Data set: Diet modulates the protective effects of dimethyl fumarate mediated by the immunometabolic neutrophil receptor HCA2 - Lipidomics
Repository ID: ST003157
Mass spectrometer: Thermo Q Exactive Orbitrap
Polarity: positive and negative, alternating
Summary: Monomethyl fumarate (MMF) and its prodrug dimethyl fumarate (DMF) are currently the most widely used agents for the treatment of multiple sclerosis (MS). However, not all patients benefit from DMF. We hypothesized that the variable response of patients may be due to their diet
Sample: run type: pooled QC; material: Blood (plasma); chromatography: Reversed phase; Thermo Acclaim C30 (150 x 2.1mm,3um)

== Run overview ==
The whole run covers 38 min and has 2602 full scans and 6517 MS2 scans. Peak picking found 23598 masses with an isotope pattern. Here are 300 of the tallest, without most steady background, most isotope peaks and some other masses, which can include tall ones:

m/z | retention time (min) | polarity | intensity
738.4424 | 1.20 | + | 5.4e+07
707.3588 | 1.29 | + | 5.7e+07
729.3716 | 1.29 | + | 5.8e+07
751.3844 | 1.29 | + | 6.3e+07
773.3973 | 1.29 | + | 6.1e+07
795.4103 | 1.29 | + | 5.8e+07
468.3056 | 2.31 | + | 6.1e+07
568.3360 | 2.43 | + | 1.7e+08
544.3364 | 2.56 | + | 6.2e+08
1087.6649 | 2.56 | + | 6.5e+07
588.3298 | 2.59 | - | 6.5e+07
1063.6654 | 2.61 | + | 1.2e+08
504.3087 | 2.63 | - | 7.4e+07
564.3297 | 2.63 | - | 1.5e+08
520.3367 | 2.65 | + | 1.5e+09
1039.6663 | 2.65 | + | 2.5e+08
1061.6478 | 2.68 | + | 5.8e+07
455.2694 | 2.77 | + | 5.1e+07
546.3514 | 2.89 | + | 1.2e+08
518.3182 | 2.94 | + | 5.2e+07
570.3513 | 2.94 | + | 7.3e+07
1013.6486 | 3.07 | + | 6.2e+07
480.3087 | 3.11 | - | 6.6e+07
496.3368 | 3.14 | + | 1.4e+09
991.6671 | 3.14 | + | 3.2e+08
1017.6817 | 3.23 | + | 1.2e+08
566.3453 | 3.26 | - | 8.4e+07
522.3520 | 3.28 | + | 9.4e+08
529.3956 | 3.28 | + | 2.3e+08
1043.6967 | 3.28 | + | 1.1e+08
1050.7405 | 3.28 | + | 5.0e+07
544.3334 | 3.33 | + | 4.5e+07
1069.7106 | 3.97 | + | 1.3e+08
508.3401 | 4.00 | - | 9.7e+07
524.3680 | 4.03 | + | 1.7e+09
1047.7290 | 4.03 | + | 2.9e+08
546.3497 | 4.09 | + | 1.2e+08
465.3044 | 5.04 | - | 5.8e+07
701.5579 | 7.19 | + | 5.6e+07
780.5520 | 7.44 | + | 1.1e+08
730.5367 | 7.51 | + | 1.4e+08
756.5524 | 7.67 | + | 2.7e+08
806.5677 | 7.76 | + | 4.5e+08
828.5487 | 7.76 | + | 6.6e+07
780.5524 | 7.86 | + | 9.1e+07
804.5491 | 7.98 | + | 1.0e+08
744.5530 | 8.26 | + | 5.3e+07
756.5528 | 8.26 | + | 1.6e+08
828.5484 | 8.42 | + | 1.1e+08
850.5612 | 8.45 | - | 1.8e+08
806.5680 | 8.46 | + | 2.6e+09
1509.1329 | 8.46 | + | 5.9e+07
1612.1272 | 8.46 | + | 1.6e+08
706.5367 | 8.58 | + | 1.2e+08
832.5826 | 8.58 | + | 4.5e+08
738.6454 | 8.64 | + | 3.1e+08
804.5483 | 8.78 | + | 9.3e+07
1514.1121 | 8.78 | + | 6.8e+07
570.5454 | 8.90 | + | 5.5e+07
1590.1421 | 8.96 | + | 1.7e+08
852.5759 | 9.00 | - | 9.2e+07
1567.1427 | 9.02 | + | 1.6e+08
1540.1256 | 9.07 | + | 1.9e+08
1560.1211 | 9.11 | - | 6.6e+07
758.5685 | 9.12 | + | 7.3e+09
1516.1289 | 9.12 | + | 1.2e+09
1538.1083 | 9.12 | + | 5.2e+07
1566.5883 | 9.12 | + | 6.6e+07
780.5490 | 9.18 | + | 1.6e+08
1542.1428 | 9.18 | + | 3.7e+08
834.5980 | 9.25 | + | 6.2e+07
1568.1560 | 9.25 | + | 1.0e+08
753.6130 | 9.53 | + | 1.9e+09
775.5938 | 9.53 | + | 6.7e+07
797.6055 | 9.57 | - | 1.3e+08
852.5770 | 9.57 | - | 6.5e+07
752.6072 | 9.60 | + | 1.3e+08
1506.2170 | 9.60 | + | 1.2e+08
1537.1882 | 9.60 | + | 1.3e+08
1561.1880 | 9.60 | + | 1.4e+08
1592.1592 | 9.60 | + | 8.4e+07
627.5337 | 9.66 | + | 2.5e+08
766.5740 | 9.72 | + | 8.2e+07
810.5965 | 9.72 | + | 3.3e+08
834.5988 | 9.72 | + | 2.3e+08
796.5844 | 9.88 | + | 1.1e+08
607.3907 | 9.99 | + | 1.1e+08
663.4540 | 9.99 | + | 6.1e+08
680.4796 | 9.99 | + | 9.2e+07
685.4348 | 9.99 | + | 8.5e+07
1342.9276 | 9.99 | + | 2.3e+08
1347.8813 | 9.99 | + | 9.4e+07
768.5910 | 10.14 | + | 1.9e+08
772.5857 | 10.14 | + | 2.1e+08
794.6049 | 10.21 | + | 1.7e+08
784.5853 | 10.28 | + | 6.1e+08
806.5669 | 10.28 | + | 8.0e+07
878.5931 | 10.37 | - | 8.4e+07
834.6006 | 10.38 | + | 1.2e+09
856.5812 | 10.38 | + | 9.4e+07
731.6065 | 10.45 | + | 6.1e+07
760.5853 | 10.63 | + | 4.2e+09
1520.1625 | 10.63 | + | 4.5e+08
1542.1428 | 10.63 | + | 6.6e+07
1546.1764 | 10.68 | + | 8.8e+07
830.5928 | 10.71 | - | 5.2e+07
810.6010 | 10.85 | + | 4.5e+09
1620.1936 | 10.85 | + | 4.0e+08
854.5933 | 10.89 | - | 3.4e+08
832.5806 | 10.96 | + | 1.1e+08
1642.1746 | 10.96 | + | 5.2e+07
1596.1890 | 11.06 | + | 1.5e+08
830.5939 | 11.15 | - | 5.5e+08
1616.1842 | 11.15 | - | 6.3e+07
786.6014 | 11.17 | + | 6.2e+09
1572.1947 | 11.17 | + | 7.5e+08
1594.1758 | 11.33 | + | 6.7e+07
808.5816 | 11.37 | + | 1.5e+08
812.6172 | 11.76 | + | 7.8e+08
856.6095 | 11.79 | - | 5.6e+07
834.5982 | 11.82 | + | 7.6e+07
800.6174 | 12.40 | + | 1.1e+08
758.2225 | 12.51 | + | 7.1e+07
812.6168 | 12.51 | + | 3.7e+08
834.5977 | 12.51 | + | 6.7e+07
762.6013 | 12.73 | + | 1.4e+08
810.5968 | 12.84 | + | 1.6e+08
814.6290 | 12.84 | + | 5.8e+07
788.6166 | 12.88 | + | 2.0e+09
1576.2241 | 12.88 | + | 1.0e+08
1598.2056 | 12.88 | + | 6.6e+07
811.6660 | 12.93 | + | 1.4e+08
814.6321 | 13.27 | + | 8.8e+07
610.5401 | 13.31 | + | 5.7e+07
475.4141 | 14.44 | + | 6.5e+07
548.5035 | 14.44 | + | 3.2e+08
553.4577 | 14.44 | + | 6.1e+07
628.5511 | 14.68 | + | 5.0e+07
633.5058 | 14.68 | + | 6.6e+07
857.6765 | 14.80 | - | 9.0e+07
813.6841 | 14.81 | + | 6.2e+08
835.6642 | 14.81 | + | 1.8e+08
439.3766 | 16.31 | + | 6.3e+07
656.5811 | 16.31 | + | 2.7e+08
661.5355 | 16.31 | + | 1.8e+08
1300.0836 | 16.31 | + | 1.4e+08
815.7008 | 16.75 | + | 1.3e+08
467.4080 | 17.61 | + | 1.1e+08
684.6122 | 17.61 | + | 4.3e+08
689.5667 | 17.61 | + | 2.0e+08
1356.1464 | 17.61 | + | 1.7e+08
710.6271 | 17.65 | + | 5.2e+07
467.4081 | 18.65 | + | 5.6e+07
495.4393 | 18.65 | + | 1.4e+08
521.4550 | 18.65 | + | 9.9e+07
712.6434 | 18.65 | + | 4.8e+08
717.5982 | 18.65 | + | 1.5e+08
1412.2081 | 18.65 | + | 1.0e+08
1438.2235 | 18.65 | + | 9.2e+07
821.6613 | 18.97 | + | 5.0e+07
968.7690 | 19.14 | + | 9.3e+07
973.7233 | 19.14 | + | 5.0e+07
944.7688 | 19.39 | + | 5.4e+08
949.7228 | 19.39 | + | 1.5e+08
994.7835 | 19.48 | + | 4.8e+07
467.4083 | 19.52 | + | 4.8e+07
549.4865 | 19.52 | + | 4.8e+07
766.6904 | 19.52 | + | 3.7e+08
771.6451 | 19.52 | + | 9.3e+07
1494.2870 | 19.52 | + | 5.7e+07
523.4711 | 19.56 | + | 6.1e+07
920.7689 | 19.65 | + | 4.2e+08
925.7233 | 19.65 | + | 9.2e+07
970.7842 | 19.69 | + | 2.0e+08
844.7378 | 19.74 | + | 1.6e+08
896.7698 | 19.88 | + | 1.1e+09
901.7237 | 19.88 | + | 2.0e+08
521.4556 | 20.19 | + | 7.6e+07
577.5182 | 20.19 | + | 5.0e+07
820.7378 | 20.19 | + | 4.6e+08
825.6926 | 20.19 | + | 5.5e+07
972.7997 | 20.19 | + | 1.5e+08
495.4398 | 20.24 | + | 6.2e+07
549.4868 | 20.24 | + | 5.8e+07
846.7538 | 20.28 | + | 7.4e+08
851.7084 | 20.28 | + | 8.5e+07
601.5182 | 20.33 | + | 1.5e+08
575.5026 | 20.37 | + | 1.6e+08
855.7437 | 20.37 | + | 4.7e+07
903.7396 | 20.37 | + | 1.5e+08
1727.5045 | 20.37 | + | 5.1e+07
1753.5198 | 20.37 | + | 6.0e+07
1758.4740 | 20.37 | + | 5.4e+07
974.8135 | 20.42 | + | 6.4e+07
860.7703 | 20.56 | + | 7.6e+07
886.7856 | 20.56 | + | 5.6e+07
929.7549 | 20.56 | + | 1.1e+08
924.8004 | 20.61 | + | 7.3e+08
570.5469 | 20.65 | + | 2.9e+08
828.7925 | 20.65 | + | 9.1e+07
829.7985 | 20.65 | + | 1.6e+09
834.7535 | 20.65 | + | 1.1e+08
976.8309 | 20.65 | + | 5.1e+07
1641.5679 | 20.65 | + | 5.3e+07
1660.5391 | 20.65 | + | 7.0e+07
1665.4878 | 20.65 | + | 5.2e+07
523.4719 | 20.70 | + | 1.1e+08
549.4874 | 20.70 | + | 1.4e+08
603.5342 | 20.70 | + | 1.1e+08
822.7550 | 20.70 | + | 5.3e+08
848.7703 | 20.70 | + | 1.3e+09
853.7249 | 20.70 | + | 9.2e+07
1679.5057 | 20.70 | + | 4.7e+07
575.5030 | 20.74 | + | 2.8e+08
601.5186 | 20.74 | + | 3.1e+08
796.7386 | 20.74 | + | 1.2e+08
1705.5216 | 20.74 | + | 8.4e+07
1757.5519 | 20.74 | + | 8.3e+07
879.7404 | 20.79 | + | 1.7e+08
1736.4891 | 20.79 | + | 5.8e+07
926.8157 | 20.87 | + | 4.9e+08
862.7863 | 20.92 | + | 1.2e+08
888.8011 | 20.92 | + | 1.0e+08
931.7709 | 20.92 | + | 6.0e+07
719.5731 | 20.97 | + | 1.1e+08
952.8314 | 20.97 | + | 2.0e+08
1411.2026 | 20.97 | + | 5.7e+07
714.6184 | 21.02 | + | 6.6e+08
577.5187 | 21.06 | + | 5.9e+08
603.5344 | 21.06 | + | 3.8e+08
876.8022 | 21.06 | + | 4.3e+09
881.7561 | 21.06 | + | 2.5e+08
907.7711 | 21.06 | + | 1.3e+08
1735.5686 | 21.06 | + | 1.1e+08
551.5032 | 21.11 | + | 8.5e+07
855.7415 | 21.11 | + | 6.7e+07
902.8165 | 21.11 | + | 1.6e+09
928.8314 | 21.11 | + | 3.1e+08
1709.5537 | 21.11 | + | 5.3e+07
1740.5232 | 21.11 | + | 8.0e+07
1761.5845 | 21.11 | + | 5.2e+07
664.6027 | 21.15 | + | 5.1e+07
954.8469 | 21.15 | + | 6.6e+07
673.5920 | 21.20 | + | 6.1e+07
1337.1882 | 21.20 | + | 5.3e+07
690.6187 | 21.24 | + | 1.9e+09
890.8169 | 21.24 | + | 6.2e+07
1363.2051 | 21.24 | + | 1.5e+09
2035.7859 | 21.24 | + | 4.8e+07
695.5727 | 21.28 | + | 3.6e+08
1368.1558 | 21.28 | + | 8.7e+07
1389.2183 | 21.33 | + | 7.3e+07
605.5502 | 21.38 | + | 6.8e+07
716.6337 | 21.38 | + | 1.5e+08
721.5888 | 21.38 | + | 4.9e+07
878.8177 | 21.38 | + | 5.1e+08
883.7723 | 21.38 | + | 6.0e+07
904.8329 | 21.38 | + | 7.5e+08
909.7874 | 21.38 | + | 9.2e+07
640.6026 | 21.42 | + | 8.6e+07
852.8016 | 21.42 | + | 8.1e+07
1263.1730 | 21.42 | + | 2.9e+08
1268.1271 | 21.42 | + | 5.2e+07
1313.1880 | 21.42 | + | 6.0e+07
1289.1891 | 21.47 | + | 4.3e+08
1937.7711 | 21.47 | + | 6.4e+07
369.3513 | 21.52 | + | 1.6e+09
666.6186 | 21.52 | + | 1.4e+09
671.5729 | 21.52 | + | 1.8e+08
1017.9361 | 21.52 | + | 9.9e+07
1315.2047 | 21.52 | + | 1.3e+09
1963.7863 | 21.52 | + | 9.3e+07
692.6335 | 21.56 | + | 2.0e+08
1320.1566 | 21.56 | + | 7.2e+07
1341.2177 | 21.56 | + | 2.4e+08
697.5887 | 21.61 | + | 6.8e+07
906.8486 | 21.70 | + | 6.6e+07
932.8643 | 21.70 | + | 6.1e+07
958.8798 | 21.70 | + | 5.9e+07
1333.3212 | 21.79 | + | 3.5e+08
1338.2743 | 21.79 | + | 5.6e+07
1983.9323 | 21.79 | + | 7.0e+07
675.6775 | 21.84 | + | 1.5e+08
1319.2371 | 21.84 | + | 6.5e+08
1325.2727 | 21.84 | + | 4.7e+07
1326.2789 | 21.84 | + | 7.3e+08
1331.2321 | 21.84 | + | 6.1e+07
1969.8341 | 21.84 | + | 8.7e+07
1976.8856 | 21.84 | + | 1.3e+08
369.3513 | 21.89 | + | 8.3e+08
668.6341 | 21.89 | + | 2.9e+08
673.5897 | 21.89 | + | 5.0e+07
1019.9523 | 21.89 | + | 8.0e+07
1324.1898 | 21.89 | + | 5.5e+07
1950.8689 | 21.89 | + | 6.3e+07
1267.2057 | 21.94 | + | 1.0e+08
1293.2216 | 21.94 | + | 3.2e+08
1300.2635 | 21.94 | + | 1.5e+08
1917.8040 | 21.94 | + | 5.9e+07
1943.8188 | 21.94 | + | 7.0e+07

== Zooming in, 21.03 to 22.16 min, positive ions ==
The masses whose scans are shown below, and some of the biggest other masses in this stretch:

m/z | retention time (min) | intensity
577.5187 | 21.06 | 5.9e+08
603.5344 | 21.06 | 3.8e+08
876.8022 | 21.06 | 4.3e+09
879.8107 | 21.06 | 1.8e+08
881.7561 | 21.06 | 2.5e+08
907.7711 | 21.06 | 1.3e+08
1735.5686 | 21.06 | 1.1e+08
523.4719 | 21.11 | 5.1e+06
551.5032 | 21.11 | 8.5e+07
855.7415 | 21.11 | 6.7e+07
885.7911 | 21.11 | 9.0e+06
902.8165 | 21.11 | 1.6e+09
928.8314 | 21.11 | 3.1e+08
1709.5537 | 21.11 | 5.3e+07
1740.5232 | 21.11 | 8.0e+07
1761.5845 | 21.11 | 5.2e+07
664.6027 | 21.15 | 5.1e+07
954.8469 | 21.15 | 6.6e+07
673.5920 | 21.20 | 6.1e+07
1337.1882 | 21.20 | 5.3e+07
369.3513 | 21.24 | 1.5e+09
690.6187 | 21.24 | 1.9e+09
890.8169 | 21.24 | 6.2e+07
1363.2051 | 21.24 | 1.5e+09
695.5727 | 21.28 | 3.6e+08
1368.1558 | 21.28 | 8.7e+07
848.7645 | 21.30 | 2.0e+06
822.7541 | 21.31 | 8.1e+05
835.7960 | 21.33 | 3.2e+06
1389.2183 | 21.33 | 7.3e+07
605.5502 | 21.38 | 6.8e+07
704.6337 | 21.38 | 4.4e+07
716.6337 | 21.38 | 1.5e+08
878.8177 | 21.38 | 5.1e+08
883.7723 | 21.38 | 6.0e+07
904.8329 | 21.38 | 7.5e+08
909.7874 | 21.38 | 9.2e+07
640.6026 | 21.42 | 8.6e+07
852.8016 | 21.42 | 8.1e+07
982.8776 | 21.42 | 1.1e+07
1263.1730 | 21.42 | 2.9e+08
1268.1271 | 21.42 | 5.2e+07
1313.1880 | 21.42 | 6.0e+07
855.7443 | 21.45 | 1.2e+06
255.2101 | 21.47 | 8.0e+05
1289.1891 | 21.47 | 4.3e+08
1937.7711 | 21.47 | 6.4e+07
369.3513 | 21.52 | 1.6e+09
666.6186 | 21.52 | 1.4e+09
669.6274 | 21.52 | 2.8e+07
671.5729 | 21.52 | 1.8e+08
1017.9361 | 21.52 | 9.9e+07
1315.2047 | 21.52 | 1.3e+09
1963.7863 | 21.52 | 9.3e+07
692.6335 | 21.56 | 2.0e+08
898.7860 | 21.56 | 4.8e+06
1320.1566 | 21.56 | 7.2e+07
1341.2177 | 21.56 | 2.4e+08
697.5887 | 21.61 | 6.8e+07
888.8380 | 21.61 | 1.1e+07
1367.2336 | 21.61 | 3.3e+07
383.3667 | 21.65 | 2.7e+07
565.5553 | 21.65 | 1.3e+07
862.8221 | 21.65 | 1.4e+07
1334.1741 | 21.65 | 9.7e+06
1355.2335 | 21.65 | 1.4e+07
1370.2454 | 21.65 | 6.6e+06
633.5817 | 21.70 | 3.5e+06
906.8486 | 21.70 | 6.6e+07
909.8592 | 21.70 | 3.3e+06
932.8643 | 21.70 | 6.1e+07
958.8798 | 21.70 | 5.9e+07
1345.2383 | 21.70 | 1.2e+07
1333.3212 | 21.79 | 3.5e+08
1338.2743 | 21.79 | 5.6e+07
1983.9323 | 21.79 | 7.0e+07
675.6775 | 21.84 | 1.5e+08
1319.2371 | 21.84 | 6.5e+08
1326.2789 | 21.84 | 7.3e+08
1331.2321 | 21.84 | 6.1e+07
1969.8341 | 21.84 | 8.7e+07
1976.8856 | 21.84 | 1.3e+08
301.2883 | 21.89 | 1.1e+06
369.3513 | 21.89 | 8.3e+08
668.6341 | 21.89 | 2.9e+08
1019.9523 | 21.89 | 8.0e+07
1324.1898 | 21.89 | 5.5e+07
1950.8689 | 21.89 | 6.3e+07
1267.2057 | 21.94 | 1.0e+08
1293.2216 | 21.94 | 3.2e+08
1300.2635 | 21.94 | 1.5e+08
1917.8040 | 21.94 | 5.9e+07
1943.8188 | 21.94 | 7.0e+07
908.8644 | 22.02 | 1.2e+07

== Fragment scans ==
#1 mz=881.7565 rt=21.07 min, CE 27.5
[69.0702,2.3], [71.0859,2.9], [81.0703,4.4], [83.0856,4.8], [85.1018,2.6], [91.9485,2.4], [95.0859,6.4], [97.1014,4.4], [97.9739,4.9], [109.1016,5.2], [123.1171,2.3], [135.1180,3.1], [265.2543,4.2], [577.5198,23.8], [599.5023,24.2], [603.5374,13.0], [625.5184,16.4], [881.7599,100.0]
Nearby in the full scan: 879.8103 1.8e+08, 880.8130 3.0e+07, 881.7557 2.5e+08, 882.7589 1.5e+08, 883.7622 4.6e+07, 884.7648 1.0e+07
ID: Ion C55H102NaO6+, likely [M+Na]+ of C55H102O6; structure open.
Fragment ions: 881.7599 C55H102NaO6+ (precursor); 625.5184 C39H70NaO4+; 265.2543 C18H33O+; 135.1180 C10H15+; 123.1171 C9H15+; 109.1016 C8H13+; 97.1014 C7H13+; 95.0859 C7H11+; 85.1018 C6H13+; 83.0856 C6H11+; 81.0703 C6H9+; 71.0859 C5H11+; 69.0702 C5H9+

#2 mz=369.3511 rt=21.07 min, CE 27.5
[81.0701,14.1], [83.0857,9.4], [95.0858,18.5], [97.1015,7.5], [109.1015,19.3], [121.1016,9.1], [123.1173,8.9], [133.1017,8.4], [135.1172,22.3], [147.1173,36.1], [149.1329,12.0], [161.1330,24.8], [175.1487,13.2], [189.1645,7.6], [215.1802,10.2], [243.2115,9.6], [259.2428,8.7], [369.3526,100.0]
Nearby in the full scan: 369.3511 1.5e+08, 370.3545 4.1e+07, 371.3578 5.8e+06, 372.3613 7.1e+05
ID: Ion formula C27H45+; adduct and structure open. Likely class: Steroids and steroid derivatives.
Fragment ions: 369.3526 C27H45+ (precursor); 259.2428 C19H31+; 243.2115 C18H27+; 215.1802 C16H23+; 189.1645 C14H21+; 175.1487 C13H19+; 161.1330 C12H17+; 149.1329 C11H17+; 147.1173 C11H15+; 135.1172 C10H15+; 133.1017 C10H13+; 123.1173 C9H15+; 121.1016 C9H13+; 109.1015 C8H13+; 97.1015 C7H13+; 95.0858 C7H11+; 83.0857 C6H11+; 81.0701 C6H9+

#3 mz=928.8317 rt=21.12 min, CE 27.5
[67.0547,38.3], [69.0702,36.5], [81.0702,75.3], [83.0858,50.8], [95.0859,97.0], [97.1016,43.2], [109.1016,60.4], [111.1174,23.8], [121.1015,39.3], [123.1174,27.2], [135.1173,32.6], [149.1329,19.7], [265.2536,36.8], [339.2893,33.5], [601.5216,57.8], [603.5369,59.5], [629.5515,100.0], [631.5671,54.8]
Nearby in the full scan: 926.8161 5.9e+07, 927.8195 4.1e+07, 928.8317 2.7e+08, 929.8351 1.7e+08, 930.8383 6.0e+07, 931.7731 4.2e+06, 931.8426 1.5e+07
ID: Lipid: TG 56:4 (C59H106O6, [M+NH4]+). Sum composition; the individual chains are not resolved.
Fragment ions: 631.5671 C41H75O4+; 629.5515 C41H73O4+; 603.5369 C39H71O4+; 601.5216 C39H69O4+; 339.2893 C21H39O3+; 265.2536 C18H33O+; 149.1329 C11H17+; 135.1173 C10H15+; 123.1174 C9H15+; 121.1015 C9H13+; 111.1174 C8H15+; 109.1016 C8H13+; 97.1016 C7H13+; 95.0859 C7H11+; 83.0858 C6H11+; 81.0702 C6H9+; 69.0702 C5H9+; 67.0547 C5H7+

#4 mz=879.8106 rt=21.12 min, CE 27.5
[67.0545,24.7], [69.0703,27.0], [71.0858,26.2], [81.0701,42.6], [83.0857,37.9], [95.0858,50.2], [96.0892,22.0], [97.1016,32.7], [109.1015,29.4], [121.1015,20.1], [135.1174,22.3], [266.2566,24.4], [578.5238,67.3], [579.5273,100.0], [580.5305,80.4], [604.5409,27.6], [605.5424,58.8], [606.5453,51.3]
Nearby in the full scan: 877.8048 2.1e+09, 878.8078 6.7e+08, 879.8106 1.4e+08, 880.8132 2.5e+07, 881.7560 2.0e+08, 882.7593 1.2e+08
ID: Ion formula C54H107N2O6+; adduct and structure open. This ion alone may not settle the call.
Fragment ions: 606.5453 C38H72NO4+; 605.5424 C38H71NO4+•; 580.5305 C36H70NO4+; 135.1174 C10H15+; 121.1015 C9H13+; 109.1015 C8H13+; 97.1016 C7H13+; 95.0858 C7H11+; 83.0857 C6H11+; 81.0701 C6H9+; 71.0858 C5H11+; 69.0703 C5H9+; 67.0545 C5H7+

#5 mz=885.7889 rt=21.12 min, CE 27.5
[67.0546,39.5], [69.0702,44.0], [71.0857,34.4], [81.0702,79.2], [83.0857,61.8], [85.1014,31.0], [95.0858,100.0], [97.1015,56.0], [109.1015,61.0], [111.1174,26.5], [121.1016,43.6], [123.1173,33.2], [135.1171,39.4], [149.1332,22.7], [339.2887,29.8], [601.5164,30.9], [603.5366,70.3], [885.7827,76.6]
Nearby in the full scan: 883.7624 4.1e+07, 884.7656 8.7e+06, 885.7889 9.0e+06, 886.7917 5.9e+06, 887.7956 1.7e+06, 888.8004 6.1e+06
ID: [M+H]+ of C57H104O6. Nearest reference: TG 54:3; the fit is partial. Only the total of carbons and double bonds is known.
Fragment ions: 603.5366 C39H71O4+; 149.1332 C11H17+; 135.1171 C10H15+; 123.1173 C9H15+; 121.1016 C9H13+; 111.1174 C8H15+; 109.1015 C8H13+; 97.1015 C7H13+; 95.0858 C7H11+; 83.0857 C6H11+; 81.0702 C6H9+; 69.0702 C5H9+; 67.0546 C5H7+

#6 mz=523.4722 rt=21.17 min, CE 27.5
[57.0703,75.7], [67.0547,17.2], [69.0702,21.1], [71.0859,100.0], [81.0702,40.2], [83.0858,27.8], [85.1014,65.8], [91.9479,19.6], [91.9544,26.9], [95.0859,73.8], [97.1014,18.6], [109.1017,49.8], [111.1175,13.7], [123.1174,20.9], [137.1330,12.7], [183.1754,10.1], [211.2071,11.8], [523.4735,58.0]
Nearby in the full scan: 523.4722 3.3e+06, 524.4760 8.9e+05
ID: Ion formula C33H63O4+; adduct and structure open.
Fragment ions: 523.4735 C33H63O4+ (precursor); 211.2071 C14H27O+; 183.1754 C12H23O+; 137.1330 C10H17+; 123.1174 C9H15+; 111.1175 C8H15+; 109.1017 C8H13+; 97.1014 C7H13+; 95.0859 C7H11+; 85.1014 C6H13+; 83.0858 C6H11+; 81.0702 C6H9+; 71.0859 C5H11+; 69.0702 C5H9+; 67.0547 C5H7+; 57.0703 C4H9+

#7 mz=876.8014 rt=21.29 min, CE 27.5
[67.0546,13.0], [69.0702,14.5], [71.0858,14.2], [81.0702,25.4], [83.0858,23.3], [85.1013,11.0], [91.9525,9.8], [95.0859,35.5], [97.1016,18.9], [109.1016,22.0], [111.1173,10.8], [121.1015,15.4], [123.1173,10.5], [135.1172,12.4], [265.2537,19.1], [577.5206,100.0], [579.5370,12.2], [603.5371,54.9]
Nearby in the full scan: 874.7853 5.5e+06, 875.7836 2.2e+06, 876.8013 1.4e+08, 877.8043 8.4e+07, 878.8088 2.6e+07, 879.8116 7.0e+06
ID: This mass peaks at the same time as that of scan 1, and together they fit one molecule, C55H102O6, as [M+Na]+ there and [M+NH4]+ here. triacylglycerol; TG 52:2; C55H102O6; [M+NH4]+.
Fragment ions: 603.5371 C39H71O4+; 579.5370 C37H71O4+; 577.5206 C37H69O4+; 265.2537 C18H33O+; 135.1172 C10H15+; 123.1173 C9H15+; 121.1015 C9H13+; 111.1173 C8H15+; 109.1016 C8H13+; 97.1016 C7H13+; 95.0859 C7H11+; 85.1013 C6H13+; 83.0858 C6H11+; 81.0702 C6H9+; 71.0858 C5H11+; 69.0702 C5H9+; 67.0546 C5H7+

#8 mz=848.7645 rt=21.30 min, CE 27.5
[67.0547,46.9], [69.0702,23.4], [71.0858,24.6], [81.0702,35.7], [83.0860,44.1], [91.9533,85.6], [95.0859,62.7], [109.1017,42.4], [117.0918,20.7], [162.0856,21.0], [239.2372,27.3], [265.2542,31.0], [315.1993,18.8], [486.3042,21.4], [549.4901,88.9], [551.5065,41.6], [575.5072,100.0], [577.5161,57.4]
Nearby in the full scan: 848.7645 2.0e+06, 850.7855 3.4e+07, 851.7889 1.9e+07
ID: Ion C53H102NO6+, likely [M+NH4]+ of C53H98O6; structure open.
Fragment ions: 575.5072 C37H67O4+; 551.5065 C35H67O4+; 549.4901 C35H65O4+; 265.2542 C18H33O+; 239.2372 C16H31O+; 117.0918 C6H13O2+; 109.1017 C8H13+; 95.0859 C7H11+; 83.0860 C6H11+; 81.0702 C6H9+; 71.0858 C5H11+; 69.0702 C5H9+; 67.0547 C5H7+

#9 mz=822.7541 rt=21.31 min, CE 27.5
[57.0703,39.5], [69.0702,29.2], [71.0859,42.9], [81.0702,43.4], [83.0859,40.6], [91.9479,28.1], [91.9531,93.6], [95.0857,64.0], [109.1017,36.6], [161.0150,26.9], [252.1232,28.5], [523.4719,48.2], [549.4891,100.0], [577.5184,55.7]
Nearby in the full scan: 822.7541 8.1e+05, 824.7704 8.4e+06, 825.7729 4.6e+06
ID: Ion formula C51H100NO6+; adduct and structure open. Likely class: Glycerolipids.
Fragment ions: 577.5184 C37H69O4+; 549.4891 C35H65O4+; 523.4719 C33H63O4+; 252.1232 C13H18NO4+; 109.1017 C8H13+; 95.0857 C7H11+; 83.0859 C6H11+; 81.0702 C6H9+; 71.0859 C5H11+; 69.0702 C5H9+; 57.0703 C4H9+

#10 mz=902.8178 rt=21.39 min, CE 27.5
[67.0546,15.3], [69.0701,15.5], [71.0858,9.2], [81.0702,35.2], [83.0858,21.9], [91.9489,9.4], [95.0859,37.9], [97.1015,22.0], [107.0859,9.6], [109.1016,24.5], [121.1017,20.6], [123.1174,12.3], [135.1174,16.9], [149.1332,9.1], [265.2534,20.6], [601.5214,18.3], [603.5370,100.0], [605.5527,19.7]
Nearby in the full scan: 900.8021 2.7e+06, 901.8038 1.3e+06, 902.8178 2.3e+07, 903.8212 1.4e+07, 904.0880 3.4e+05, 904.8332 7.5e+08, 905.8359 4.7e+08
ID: This mass peaks at the same time as that of scan 5, and together they fit one molecule, C57H104O6, as [M+H]+ there and [M+NH4]+ here. triacylglycerol; TG 54:3; C57H104O6; [M+NH4]+. Only the total of carbons and double bonds is known.
Fragment ions: 605.5527 C39H73O4+; 603.5370 C39H71O4+; 601.5214 C39H69O4+; 265.2534 C18H33O+; 149.1332 C11H17+; 135.1174 C10H15+; 123.1174 C9H15+; 121.1017 C9H13+; 109.1016 C8H13+; 107.0859 C8H11+; 97.1015 C7H13+; 95.0859 C7H11+; 83.0858 C6H11+; 81.0702 C6H9+; 71.0858 C5H11+; 69.0701 C5H9+; 67.0546 C5H7+

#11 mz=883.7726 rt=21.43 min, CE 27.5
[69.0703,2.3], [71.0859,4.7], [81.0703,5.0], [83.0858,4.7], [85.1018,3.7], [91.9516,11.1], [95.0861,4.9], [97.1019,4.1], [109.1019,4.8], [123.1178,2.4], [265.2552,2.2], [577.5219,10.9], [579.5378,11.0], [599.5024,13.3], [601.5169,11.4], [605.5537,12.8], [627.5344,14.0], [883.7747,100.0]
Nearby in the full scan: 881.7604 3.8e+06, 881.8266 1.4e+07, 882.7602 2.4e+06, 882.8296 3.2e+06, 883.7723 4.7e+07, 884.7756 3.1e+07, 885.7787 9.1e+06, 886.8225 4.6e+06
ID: Ion C55H104NaO6+, likely [M+Na]+ of C55H104O6; structure open.
Fragment ions: 883.7747 C55H104NaO6+ (precursor); 627.5344 C39H72NaO4+; 599.5024 C37H68NaO4+; 265.2552 C18H33O+; 123.1178 C9H15+; 109.1019 C8H13+; 97.1019 C7H13+; 95.0861 C7H11+; 85.1018 C6H13+; 83.0858 C6H11+; 81.0703 C6H9+; 71.0859 C5H11+; 69.0703 C5H9+

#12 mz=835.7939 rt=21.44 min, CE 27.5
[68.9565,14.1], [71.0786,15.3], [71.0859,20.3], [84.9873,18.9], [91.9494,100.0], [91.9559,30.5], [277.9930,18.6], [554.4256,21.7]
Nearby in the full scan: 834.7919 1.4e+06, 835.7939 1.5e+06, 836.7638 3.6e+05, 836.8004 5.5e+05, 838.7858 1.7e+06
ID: Ion formula probably C53H104NO5+. The selected precursor is its M+1 isotope peak.

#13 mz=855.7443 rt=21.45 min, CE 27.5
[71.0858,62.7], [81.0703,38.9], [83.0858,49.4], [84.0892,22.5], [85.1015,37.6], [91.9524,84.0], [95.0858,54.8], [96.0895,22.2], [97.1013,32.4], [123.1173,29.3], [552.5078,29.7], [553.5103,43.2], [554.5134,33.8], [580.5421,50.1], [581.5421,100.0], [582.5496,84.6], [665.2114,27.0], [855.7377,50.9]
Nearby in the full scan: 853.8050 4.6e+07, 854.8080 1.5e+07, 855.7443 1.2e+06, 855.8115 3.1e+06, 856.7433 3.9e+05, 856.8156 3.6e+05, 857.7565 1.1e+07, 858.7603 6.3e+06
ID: By mass alone: 123.1173 C9H15+, 97.1013 C7H13+, 95.0858 C7H11+, 85.1015 C6H13+, 83.0858 C6H11+, 81.0703 C6H9+, 71.0858 C5H11+. No formula scored well. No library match. The spectrum may be mixed.

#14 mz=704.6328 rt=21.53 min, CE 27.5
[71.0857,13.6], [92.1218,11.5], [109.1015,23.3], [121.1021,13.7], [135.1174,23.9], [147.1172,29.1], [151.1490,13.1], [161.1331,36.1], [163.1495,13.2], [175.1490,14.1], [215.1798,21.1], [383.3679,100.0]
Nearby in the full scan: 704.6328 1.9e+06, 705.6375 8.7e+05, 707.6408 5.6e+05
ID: Ion C48H82NO2+, likely [M+NH4]+ of C48H78O2; structure open.
Fragment ions: 383.3679 C28H47+; 215.1798 C16H23+; 175.1490 C13H19+; 163.1495 C12H19+; 161.1331 C12H17+; 151.1490 C11H19+; 147.1172 C11H15+; 135.1174 C10H15+; 121.1021 C9H13+; 109.1015 C8H13+; 71.0857 C5H11+
Structure candidates for C48H78O2 [M+NH4]+, most likely first: CCCCCC=CCC=CCC=CCCCCCCC(=O)OC1CCC2(C)C(=CCC3C2CCC2(C)C(C(C)C=CC(C)C(C)C)CCC32)C1: 50%; CCC=CCC=CCC=CCC=CCCCCCC(=O)OC1CCC2(C)C(=CCC3C2CCC2(C)C(C(C)CCC(CC)C(C)C)CCC32)C1: 6%; other: 44%

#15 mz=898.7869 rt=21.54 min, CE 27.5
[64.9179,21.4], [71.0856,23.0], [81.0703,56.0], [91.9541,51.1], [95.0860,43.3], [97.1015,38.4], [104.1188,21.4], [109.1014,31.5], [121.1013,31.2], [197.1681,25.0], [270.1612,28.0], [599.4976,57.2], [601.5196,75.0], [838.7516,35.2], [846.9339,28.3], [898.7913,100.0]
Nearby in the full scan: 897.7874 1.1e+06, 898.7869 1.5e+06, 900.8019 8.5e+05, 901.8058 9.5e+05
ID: Ion C57H104NO6+, likely [M+NH4]+ of C57H100O6; structure open.
Fragment ions: 898.7913 C57H104NO6+ (precursor); 601.5196 C39H69O4+; 270.1612 C18H22O2+•; 121.1013 C9H13+; 109.1014 C8H13+; 97.1015 C7H13+; 95.0860 C7H11+; 81.0703 C6H9+; 71.0856 C5H11+

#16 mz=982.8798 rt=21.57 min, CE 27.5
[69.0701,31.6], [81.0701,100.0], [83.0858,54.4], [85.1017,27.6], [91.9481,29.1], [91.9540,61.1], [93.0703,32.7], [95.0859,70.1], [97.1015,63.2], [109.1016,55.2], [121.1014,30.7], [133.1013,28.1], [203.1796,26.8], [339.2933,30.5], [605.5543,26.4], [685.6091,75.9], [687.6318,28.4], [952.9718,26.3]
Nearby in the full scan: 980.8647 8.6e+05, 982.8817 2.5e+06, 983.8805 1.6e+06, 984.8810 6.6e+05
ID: Ion formula C63H116NO6+; adduct and structure open.
Fragment ions: 687.6318 C45H83O4+; 605.5543 C39H73O4+; 339.2933 C24H37N+•; 203.1796 C15H23+; 133.1013 C10H13+; 121.1014 C9H13+; 109.1016 C8H13+; 97.1015 C7H13+; 95.0859 C7H11+; 93.0703 C7H9+; 85.1017 C6H13+; 83.0858 C6H11+; 81.0701 C6H9+; 69.0701 C5H9+

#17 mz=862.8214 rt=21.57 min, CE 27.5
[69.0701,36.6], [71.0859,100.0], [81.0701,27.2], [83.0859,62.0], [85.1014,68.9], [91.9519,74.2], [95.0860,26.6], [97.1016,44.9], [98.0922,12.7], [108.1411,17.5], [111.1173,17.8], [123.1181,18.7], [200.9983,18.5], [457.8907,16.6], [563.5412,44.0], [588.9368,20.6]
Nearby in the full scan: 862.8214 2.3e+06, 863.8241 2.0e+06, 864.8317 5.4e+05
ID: Ion formula probably C55H108NO5+.
Fragment ions: 563.5412 C37H71O3+; 123.1181 C9H15+; 111.1173 C8H15+; 97.1016 C7H13+; 95.0860 C7H11+; 85.1014 C6H13+; 83.0859 C6H11+; 81.0701 C6H9+; 71.0859 C5H11+; 69.0701 C5H9+

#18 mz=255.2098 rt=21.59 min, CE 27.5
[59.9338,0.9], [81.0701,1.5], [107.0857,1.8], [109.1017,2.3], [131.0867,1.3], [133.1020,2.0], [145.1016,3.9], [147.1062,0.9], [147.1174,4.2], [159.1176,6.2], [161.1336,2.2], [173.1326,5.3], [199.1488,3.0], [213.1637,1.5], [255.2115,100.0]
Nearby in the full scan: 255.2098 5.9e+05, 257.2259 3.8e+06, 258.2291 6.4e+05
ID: Ion formula C19H27+; adduct and structure open. Likely class: Steroids and steroid derivatives.
Fragment ions: 255.2115 C19H27+ (precursor); 213.1637 C16H21+ loss of C3H6; 199.1488 C15H19+ loss of C4H8; 173.1326 C13H17+ loss of C6H10; 161.1336 C12H17+ loss of C7H10; 159.1176 C12H15+ loss of C7H12; 147.1174 C11H15+; 145.1016 C11H13+; 133.1020 C10H13+; 131.0867 C10H11+; 109.1017 C8H13+; 107.0857 C8H11+; 81.0701 C6H9+
Structure candidates for C19H30O2 [M+H-2H2O]+, most likely first: CC12C=CCC1C1C(O)CC3CC(O)CCC3(C)C1CC2: 10%; other: 90%

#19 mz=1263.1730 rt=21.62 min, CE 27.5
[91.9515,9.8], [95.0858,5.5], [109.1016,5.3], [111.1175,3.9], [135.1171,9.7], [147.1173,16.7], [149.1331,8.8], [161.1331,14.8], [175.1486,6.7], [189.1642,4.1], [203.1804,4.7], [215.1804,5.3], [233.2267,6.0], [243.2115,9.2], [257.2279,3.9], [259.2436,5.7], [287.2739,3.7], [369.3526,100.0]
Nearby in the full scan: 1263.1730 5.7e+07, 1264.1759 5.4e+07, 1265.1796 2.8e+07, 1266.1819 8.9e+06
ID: Likely the lipid CE 16:1 (C43H74O2, [2M+NH4]+). This ion alone may not settle the call.
Fragment ions: 369.3526 C27H45+; 259.2436 C19H31+; 243.2115 C18H27+; 233.2267 C17H29+; 215.1804 C16H23+; 203.1804 C15H23+; 189.1642 C14H21+; 175.1486 C13H19+; 161.1331 C12H17+; 149.1331 C11H17+; 147.1173 C11H15+; 135.1171 C10H15+; 109.1016 C8H13+; 95.0858 C7H11+

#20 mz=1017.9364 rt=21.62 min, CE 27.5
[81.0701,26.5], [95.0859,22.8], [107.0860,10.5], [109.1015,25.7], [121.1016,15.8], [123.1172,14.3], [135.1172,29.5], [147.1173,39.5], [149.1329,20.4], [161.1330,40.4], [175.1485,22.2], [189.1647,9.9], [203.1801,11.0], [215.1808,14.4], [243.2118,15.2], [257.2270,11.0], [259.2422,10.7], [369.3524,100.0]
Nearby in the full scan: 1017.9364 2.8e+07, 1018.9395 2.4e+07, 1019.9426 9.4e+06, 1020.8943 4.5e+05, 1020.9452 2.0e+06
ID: By mass alone: 161.1330 C12H17+, 149.1329 C11H17+, 147.1173 C11H15+, 135.1172 C10H15+, 123.1172 C9H15+, 121.1016 C9H13+, 109.1015 C8H13+, 107.0860 C8H11+, 95.0859 C7H11+, 81.0701 C6H9+. No formula scored well. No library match.

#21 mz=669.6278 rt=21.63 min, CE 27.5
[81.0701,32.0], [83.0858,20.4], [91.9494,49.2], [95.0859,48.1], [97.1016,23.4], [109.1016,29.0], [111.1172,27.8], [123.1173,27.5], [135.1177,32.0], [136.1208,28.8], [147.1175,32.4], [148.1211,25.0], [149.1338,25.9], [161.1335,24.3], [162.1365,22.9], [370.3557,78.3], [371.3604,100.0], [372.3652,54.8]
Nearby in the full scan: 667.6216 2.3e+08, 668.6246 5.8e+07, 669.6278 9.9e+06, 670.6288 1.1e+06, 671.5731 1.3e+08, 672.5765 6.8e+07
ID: By mass alone: 161.1335 C12H17+, 149.1338 C11H17+, 147.1175 C11H15+, 135.1177 C10H15+, 123.1173 C9H15+, 111.1172 C8H15+, 109.1016 C8H13+, 97.1016 C7H13+, 95.0859 C7H11+, 83.0858 C6H11+, 81.0701 C6H9+. No formula scored well. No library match.

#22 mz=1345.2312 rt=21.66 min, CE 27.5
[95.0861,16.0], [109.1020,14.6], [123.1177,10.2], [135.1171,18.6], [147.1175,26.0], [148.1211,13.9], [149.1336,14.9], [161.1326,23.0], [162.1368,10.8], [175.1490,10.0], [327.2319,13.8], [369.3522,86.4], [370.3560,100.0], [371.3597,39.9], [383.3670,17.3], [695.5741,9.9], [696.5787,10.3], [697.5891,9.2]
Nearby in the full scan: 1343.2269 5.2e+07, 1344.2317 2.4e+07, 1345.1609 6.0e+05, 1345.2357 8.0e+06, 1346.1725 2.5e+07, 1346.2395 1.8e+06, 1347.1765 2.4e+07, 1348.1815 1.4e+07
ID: By mass alone: 161.1326 C12H17+, 149.1336 C11H17+, 147.1175 C11H15+, 135.1171 C10H15+, 123.1177 C9H15+, 109.1020 C8H13+, 95.0861 C7H11+. No formula scored well. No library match.

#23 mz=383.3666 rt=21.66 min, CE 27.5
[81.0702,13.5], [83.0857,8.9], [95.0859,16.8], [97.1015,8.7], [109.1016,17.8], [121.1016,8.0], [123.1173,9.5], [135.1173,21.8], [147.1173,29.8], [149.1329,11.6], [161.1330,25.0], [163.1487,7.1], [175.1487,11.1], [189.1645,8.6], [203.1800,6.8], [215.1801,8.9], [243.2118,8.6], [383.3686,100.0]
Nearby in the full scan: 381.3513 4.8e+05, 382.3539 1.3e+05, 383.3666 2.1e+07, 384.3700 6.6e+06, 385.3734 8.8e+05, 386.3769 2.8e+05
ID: Ion formula C28H47+; adduct and structure open.
Fragment ions: 383.3686 C28H47+ (precursor); 243.2118 C18H27+; 215.1801 C16H23+; 203.1800 C15H23+; 189.1645 C14H21+; 175.1487 C13H19+; 163.1487 C12H19+; 161.1330 C12H17+; 149.1329 C11H17+; 147.1173 C11H15+; 135.1173 C10H15+; 123.1173 C9H15+; 121.1016 C9H13+; 109.1016 C8H13+; 97.1015 C7H13+; 95.0859 C7H11+; 83.0857 C6H11+; 81.0702 C6H9+

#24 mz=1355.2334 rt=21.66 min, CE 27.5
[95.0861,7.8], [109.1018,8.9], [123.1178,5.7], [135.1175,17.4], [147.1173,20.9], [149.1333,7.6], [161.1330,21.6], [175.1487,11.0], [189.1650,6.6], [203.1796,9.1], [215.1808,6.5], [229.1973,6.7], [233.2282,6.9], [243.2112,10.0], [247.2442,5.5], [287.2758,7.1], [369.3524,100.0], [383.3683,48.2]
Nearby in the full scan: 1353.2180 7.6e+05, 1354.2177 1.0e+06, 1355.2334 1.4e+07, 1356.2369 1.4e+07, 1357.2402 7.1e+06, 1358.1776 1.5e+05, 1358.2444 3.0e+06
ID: By mass alone: 161.1330 C12H17+, 149.1333 C11H17+, 147.1173 C11H15+, 135.1175 C10H15+, 123.1178 C9H15+, 109.1018 C8H13+, 95.0861 C7H11+. No formula scored well. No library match.

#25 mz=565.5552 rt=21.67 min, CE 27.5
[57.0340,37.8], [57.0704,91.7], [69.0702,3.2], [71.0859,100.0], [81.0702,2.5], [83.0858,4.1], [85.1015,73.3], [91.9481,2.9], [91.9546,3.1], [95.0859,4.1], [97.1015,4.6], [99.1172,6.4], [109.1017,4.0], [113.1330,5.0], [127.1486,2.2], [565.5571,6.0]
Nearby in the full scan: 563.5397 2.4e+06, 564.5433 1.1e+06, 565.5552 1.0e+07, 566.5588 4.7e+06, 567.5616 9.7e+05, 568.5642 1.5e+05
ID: Ranked ion formulas (unconfirmed): C37H73O3+, score 0.80. Top candidate: [M+H]+ of C37H72O3. Assuming C37H73O3+: assigned product ions: 113.1330 C8H17+, 99.1172 C7H15+, 97.1015 C7H13+, 95.0859 C7H11+, 85.1015 C6H13+, 83.0858 C6H11+, 71.0859 C5H11+, 57.0704 C4H9+, 57.0340 C3H5O+. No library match.

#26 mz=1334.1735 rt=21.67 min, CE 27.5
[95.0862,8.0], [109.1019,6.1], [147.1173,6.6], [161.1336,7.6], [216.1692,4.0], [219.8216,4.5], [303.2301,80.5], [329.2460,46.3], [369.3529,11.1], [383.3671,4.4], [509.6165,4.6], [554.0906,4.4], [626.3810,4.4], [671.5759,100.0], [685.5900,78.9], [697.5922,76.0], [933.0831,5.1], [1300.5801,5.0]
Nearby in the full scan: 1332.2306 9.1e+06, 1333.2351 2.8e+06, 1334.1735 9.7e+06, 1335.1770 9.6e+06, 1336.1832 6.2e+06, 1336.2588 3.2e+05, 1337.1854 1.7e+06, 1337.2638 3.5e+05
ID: By mass alone: 161.1336 C12H17+, 147.1173 C11H15+, 109.1019 C8H13+, 95.0862 C7H11+. No formula scored well. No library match.

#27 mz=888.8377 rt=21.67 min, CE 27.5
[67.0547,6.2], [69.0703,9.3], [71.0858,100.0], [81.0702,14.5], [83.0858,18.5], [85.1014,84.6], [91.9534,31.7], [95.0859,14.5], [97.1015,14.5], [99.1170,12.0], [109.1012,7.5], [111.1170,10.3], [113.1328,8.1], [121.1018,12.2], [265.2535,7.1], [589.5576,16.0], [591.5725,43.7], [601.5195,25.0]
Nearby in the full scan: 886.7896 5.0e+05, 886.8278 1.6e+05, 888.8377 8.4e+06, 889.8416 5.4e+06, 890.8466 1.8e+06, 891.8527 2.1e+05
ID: Ion formula probably C57H110NO5+.
Fragment ions: 591.5725 C39H75O3+; 589.5576 C39H73O3+; 265.2535 C18H33O+; 121.1018 C9H13+; 113.1328 C8H17+; 111.1170 C8H15+; 109.1012 C8H13+; 99.1170 C7H15+; 97.1015 C7H13+; 95.0859 C7H11+; 85.1014 C6H13+; 83.0858 C6H11+; 81.0702 C6H9+; 71.0858 C5H11+; 69.0703 C5H9+; 67.0547 C5H7+

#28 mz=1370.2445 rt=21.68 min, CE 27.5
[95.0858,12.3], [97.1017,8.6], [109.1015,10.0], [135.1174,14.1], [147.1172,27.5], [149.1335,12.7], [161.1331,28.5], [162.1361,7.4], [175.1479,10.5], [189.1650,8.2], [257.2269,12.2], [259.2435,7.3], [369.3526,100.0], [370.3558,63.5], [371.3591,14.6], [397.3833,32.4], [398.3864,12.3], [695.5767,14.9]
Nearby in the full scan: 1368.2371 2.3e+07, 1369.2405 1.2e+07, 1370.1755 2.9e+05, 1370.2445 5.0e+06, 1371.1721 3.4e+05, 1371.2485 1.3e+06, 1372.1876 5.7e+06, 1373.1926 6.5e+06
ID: By mass alone: 161.1331 C12H17+, 149.1335 C11H17+, 147.1172 C11H15+, 135.1174 C10H15+, 109.1015 C8H13+, 97.1017 C7H13+, 95.0858 C7H11+. No formula scored well. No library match.

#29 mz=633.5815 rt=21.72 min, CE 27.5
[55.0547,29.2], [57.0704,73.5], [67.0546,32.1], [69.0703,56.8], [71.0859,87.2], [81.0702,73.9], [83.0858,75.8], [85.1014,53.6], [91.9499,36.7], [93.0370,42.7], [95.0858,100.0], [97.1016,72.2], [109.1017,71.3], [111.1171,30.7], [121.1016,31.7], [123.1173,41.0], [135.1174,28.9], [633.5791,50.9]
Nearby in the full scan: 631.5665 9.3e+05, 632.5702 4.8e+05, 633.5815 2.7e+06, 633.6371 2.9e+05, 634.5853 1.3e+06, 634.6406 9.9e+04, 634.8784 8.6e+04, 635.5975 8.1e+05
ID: Ion formula C41H77O4+; adduct and structure open.
Fragment ions: 633.5791 C41H77O4+ (precursor); 135.1174 C10H15+; 123.1173 C9H15+; 121.1016 C9H13+; 111.1171 C8H15+; 109.1017 C8H13+; 97.1016 C7H13+; 95.0858 C7H11+; 85.1014 C6H13+; 83.0858 C6H11+; 81.0702 C6H9+; 71.0859 C5H11+; 69.0703 C5H9+; 67.0546 C5H7+; 57.0704 C4H9+; 55.0547 C4H7+

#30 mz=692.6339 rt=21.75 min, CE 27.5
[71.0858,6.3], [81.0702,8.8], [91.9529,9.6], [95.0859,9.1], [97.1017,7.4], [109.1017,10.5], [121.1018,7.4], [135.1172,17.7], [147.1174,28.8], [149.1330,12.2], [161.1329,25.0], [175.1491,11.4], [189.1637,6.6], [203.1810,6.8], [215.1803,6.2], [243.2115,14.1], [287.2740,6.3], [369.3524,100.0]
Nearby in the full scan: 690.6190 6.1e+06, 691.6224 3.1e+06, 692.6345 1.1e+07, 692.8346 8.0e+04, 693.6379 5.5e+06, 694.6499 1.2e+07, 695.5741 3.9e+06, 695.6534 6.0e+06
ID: [M+NH4]+ of CE 20:3, C47H78O2 (rule-based lipid annotation).
Fragment ions: 369.3524 C27H45+; 287.2740 C21H35+; 243.2115 C18H27+; 215.1803 C16H23+; 203.1810 C15H23+; 189.1637 C14H21+; 175.1491 C13H19+; 161.1329 C12H17+; 149.1330 C11H17+; 147.1174 C11H15+; 135.1172 C10H15+; 121.1018 C9H13+; 109.1017 C8H13+; 97.1017 C7H13+; 95.0859 C7H11+; 81.0702 C6H9+; 71.0858 C5H11+

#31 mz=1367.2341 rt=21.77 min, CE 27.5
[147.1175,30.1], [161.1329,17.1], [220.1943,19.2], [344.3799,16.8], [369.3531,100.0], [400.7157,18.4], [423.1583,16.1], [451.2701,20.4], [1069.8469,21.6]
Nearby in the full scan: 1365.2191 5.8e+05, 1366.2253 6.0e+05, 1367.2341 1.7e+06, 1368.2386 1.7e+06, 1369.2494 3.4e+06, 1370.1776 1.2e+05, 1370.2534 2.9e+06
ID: Appears at about the same time as scan 30, and together they fit one molecule, C47H78O2, as [M+NH4]+ there and [2M+NH4]+ here. Likely the lipid CE 20:3 (C47H78O2, [2M+NH4]+). This ion alone may not settle the call.
Fragment ions: 451.2701 C28H37NO4+•; 423.1583 C28H23O4+; 369.3531 C27H45+; 161.1329 C12H17+; 147.1175 C11H15+

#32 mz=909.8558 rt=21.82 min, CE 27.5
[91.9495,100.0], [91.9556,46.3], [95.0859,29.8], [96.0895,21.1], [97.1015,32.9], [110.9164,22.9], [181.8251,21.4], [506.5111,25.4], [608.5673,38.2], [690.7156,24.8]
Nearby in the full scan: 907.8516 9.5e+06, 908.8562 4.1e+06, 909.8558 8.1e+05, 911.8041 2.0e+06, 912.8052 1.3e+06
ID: Ion formula probably C56H113N2O6+. This ion alone may not settle the call. Some main peaks are unassigned, so the spectrum may be mixed.

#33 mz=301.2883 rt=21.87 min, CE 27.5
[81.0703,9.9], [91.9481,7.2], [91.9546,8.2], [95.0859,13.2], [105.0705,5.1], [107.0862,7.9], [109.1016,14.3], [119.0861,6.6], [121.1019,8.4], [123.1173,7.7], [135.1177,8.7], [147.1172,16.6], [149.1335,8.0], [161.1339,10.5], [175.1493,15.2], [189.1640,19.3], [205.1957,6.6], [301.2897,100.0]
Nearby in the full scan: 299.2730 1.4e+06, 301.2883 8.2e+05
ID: Ion formula C22H37+; adduct and structure open.
Fragment ions: 301.2897 C22H37+ (precursor); 205.1957 C15H25+ loss of C7H12; 189.1640 C14H21+; 175.1493 C13H19+; 161.1339 C12H17+; 149.1335 C11H17+; 147.1172 C11H15+; 135.1177 C10H15+; 123.1173 C9H15+; 121.1019 C9H13+; 119.0861 C9H11+; 109.1016 C8H13+; 107.0862 C8H11+; 105.0705 C8H9+; 95.0859 C7H11+; 81.0703 C6H9+

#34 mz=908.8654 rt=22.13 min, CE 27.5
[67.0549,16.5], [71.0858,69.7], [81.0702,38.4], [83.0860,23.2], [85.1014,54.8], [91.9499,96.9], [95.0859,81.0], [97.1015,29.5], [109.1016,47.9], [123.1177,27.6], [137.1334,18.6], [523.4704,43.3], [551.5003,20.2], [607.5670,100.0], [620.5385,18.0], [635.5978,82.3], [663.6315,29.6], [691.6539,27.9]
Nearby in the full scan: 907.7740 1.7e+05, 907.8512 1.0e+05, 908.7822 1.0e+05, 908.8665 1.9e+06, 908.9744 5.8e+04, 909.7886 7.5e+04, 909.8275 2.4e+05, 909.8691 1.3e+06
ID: Ion formula C57H114NO6+; adduct and structure open.
Fragment ions: 663.6315 C43H83O4+; 635.5978 C41H79O4+; 607.5670 C39H75O4+; 523.4704 C33H63O4+; 137.1334 C10H17+; 123.1177 C9H15+; 109.1016 C8H13+; 97.1015 C7H13+; 95.0859 C7H11+; 85.1014 C6H13+; 83.0860 C6H11+; 81.0702 C6H9+; 71.0858 C5H11+; 67.0549 C5H7+

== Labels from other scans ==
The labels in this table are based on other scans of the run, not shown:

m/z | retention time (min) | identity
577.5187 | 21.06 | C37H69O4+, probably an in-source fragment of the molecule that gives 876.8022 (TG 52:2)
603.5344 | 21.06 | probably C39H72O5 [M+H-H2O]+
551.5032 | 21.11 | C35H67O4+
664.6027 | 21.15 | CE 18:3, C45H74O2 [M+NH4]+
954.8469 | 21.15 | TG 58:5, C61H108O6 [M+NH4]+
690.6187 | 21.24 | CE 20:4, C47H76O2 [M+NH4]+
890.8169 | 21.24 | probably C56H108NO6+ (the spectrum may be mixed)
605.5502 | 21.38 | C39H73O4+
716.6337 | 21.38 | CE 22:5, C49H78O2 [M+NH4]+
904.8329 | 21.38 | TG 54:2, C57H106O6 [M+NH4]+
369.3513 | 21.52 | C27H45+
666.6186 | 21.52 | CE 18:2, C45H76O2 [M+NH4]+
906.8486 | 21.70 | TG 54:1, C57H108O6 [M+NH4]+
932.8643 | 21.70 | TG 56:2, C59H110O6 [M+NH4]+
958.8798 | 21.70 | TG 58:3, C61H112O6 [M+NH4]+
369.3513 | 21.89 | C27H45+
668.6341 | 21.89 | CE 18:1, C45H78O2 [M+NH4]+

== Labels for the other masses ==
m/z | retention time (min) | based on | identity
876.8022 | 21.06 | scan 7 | TG 52:2, C55H102O6 [M+NH4]+
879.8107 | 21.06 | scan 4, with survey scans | probably an isotope peak of 876.8022, and not the ion that its scan alone suggests
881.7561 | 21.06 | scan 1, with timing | probably [M+Na]+ of the molecule that gives 876.8022 (TG 52:2)
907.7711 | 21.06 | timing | probably [M+Na]+ of the molecule that gives 902.8165 (TG 54:3)
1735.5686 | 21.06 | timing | probably [2M+NH4]+ of the molecule that gives 876.8022 (TG 52:2)
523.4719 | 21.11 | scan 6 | C33H63O4+
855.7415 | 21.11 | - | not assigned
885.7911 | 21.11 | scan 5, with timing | probably [M+H]+ of the molecule that gives 902.8165 (TG 54:3)
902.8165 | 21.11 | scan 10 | TG 54:3, C57H104O6 [M+NH4]+
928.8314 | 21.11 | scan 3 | TG 56:4, C59H106O6 [M+NH4]+
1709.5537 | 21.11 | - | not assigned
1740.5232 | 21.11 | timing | probably [2M+Na]+ of the molecule that gives 876.8022 (TG 52:2)
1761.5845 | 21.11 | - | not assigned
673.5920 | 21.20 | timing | probably [M+H]+ of the molecule that gives 690.6187 (CE 20:4)
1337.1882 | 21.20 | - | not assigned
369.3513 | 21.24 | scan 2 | C27H45+
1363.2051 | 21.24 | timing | probably [2M+NH4]+ of the molecule that gives 690.6187 (CE 20:4)
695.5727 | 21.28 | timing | probably [M+Na]+ of the molecule that gives 690.6187 (CE 20:4)
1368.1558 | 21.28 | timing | probably [2M+Na]+ of the molecule that gives 690.6187 (CE 20:4)
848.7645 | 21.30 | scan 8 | probably C53H98O6 [M+NH4]+
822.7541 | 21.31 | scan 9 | C51H100NO6+
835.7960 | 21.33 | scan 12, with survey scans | probably an isotope peak of 834.7915
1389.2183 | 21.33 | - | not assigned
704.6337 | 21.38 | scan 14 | probably C48H78O2 [M+NH4]+
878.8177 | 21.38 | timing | probably [M+NH4]+ of the molecule that gives 883.7723 (C55H104O6)
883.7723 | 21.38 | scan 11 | probably C55H104O6 [M+Na]+
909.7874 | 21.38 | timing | probably [M+Na]+ of the molecule that gives 904.8329 (TG 54:2)
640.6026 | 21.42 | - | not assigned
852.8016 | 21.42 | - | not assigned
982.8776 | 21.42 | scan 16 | C63H116NO6+
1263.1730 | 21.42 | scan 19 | likely CE 16:1, C43H74O2 [2M+NH4]+
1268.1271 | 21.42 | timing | probably [2M+Na]+ of the molecule that gives 1263.1730 (likely CE 16:1)
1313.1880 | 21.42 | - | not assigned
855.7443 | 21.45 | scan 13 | not assigned
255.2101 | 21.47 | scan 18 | C19H27+
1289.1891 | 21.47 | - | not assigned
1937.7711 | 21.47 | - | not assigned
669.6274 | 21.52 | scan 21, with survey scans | probably an isotope peak of 666.6186
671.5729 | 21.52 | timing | probably [M+Na]+ of the molecule that gives 666.6186 (CE 18:2)
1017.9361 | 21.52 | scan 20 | not assigned
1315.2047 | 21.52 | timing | probably [2M+NH4]+ of the molecule that gives 666.6186 (CE 18:2)
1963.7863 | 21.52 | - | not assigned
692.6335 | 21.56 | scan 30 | CE 20:3, C47H78O2 [M+NH4]+
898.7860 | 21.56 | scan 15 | probably C57H100O6 [M+NH4]+
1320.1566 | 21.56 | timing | probably [2M+Na]+ of the molecule that gives 666.6186 (CE 18:2)
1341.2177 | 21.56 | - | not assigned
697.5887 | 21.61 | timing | probably [M+Na]+ of the molecule that gives 692.6335 (CE 20:3)
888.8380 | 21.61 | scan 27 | tentatively C57H110NO5+
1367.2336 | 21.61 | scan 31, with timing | probably [2M+NH4]+ of the molecule that gives 692.6335 (CE 20:3)
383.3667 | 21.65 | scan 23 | C28H47+
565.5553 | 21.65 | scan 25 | not assigned
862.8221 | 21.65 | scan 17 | tentatively C55H108NO5+
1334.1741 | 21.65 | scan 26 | not assigned
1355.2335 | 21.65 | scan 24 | not assigned
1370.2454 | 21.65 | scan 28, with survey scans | probably an isotope peak of 1367.2336
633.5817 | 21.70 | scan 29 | C41H77O4+
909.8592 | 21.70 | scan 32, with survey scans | probably an isotope peak of 906.8486, and not the ion that its scan alone suggests
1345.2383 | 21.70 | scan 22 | not assigned
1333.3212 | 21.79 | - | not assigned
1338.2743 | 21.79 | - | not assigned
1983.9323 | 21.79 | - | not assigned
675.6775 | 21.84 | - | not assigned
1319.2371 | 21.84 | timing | probably [2M+NH4]+ of the molecule that gives 668.6341 (CE 18:1)
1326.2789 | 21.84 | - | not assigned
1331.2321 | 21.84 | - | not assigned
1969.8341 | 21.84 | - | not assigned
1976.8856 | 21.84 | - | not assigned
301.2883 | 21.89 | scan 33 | C22H37+
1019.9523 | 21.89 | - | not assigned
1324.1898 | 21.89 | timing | probably [2M+Na]+ of the molecule that gives 668.6341 (CE 18:1)
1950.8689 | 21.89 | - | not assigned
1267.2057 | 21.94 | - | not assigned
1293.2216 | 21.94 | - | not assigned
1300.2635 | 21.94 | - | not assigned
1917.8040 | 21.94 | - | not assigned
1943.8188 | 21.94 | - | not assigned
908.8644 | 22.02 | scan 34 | C57H114NO6+

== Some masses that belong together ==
- At 21.06 min, 5 masses probably come from one molecule, TG 52:2 (C55H102O6): 876.8022 [M+NH4]+, 881.7561 [M+Na]+, 1740.5232 [2M+Na]+, 1735.5686 [2M+NH4]+ and 577.5187 fragment.
- At 21.11 min, 3 masses probably come from one molecule, TG 54:3 (C57H104O6): 902.8165 [M+NH4]+, 885.7911 [M+H]+ and 907.7711 [M+Na]+.
- At 21.24 min, 5 masses probably come from one molecule, CE 20:4 (C47H76O2): 690.6187 [M+NH4]+, 673.5920 [M+H]+, 695.5727 [M+Na]+, 1368.1558 [2M+Na]+ and 1363.2051 [2M+NH4]+.
- At 21.38 min, 2 masses probably come from one molecule, TG 54:2 (C57H106O6): 904.8329 [M+NH4]+ and 909.7874 [M+Na]+.
- At 21.38 min, 2 masses probably come from one molecule, C55H104O6: 883.7723 [M+Na]+ and 878.8177 [M+NH4]+.
- At 21.42 min, 2 masses probably come from one molecule, likely CE 16:1 (C43H74O2): 1263.1730 [2M+NH4]+ and 1268.1271 [2M+Na]+.
- At 21.52 min, 4 masses probably come from one molecule, CE 18:2 (C45H76O2): 666.6186 [M+NH4]+, 671.5729 [M+Na]+, 1320.1566 [2M+Na]+ and 1315.2047 [2M+NH4]+.
- At 21.56 min, 3 masses probably come from one molecule, CE 20:3 (C47H78O2): 692.6335 [M+NH4]+, 697.5887 [M+Na]+ and 1367.2336 [2M+NH4]+.
- At 21.89 min, 3 masses probably come from one molecule, CE 18:1 (C45H78O2): 668.6341 [M+NH4]+, 1324.1898 [2M+Na]+ and 1319.2371 [2M+NH4]+.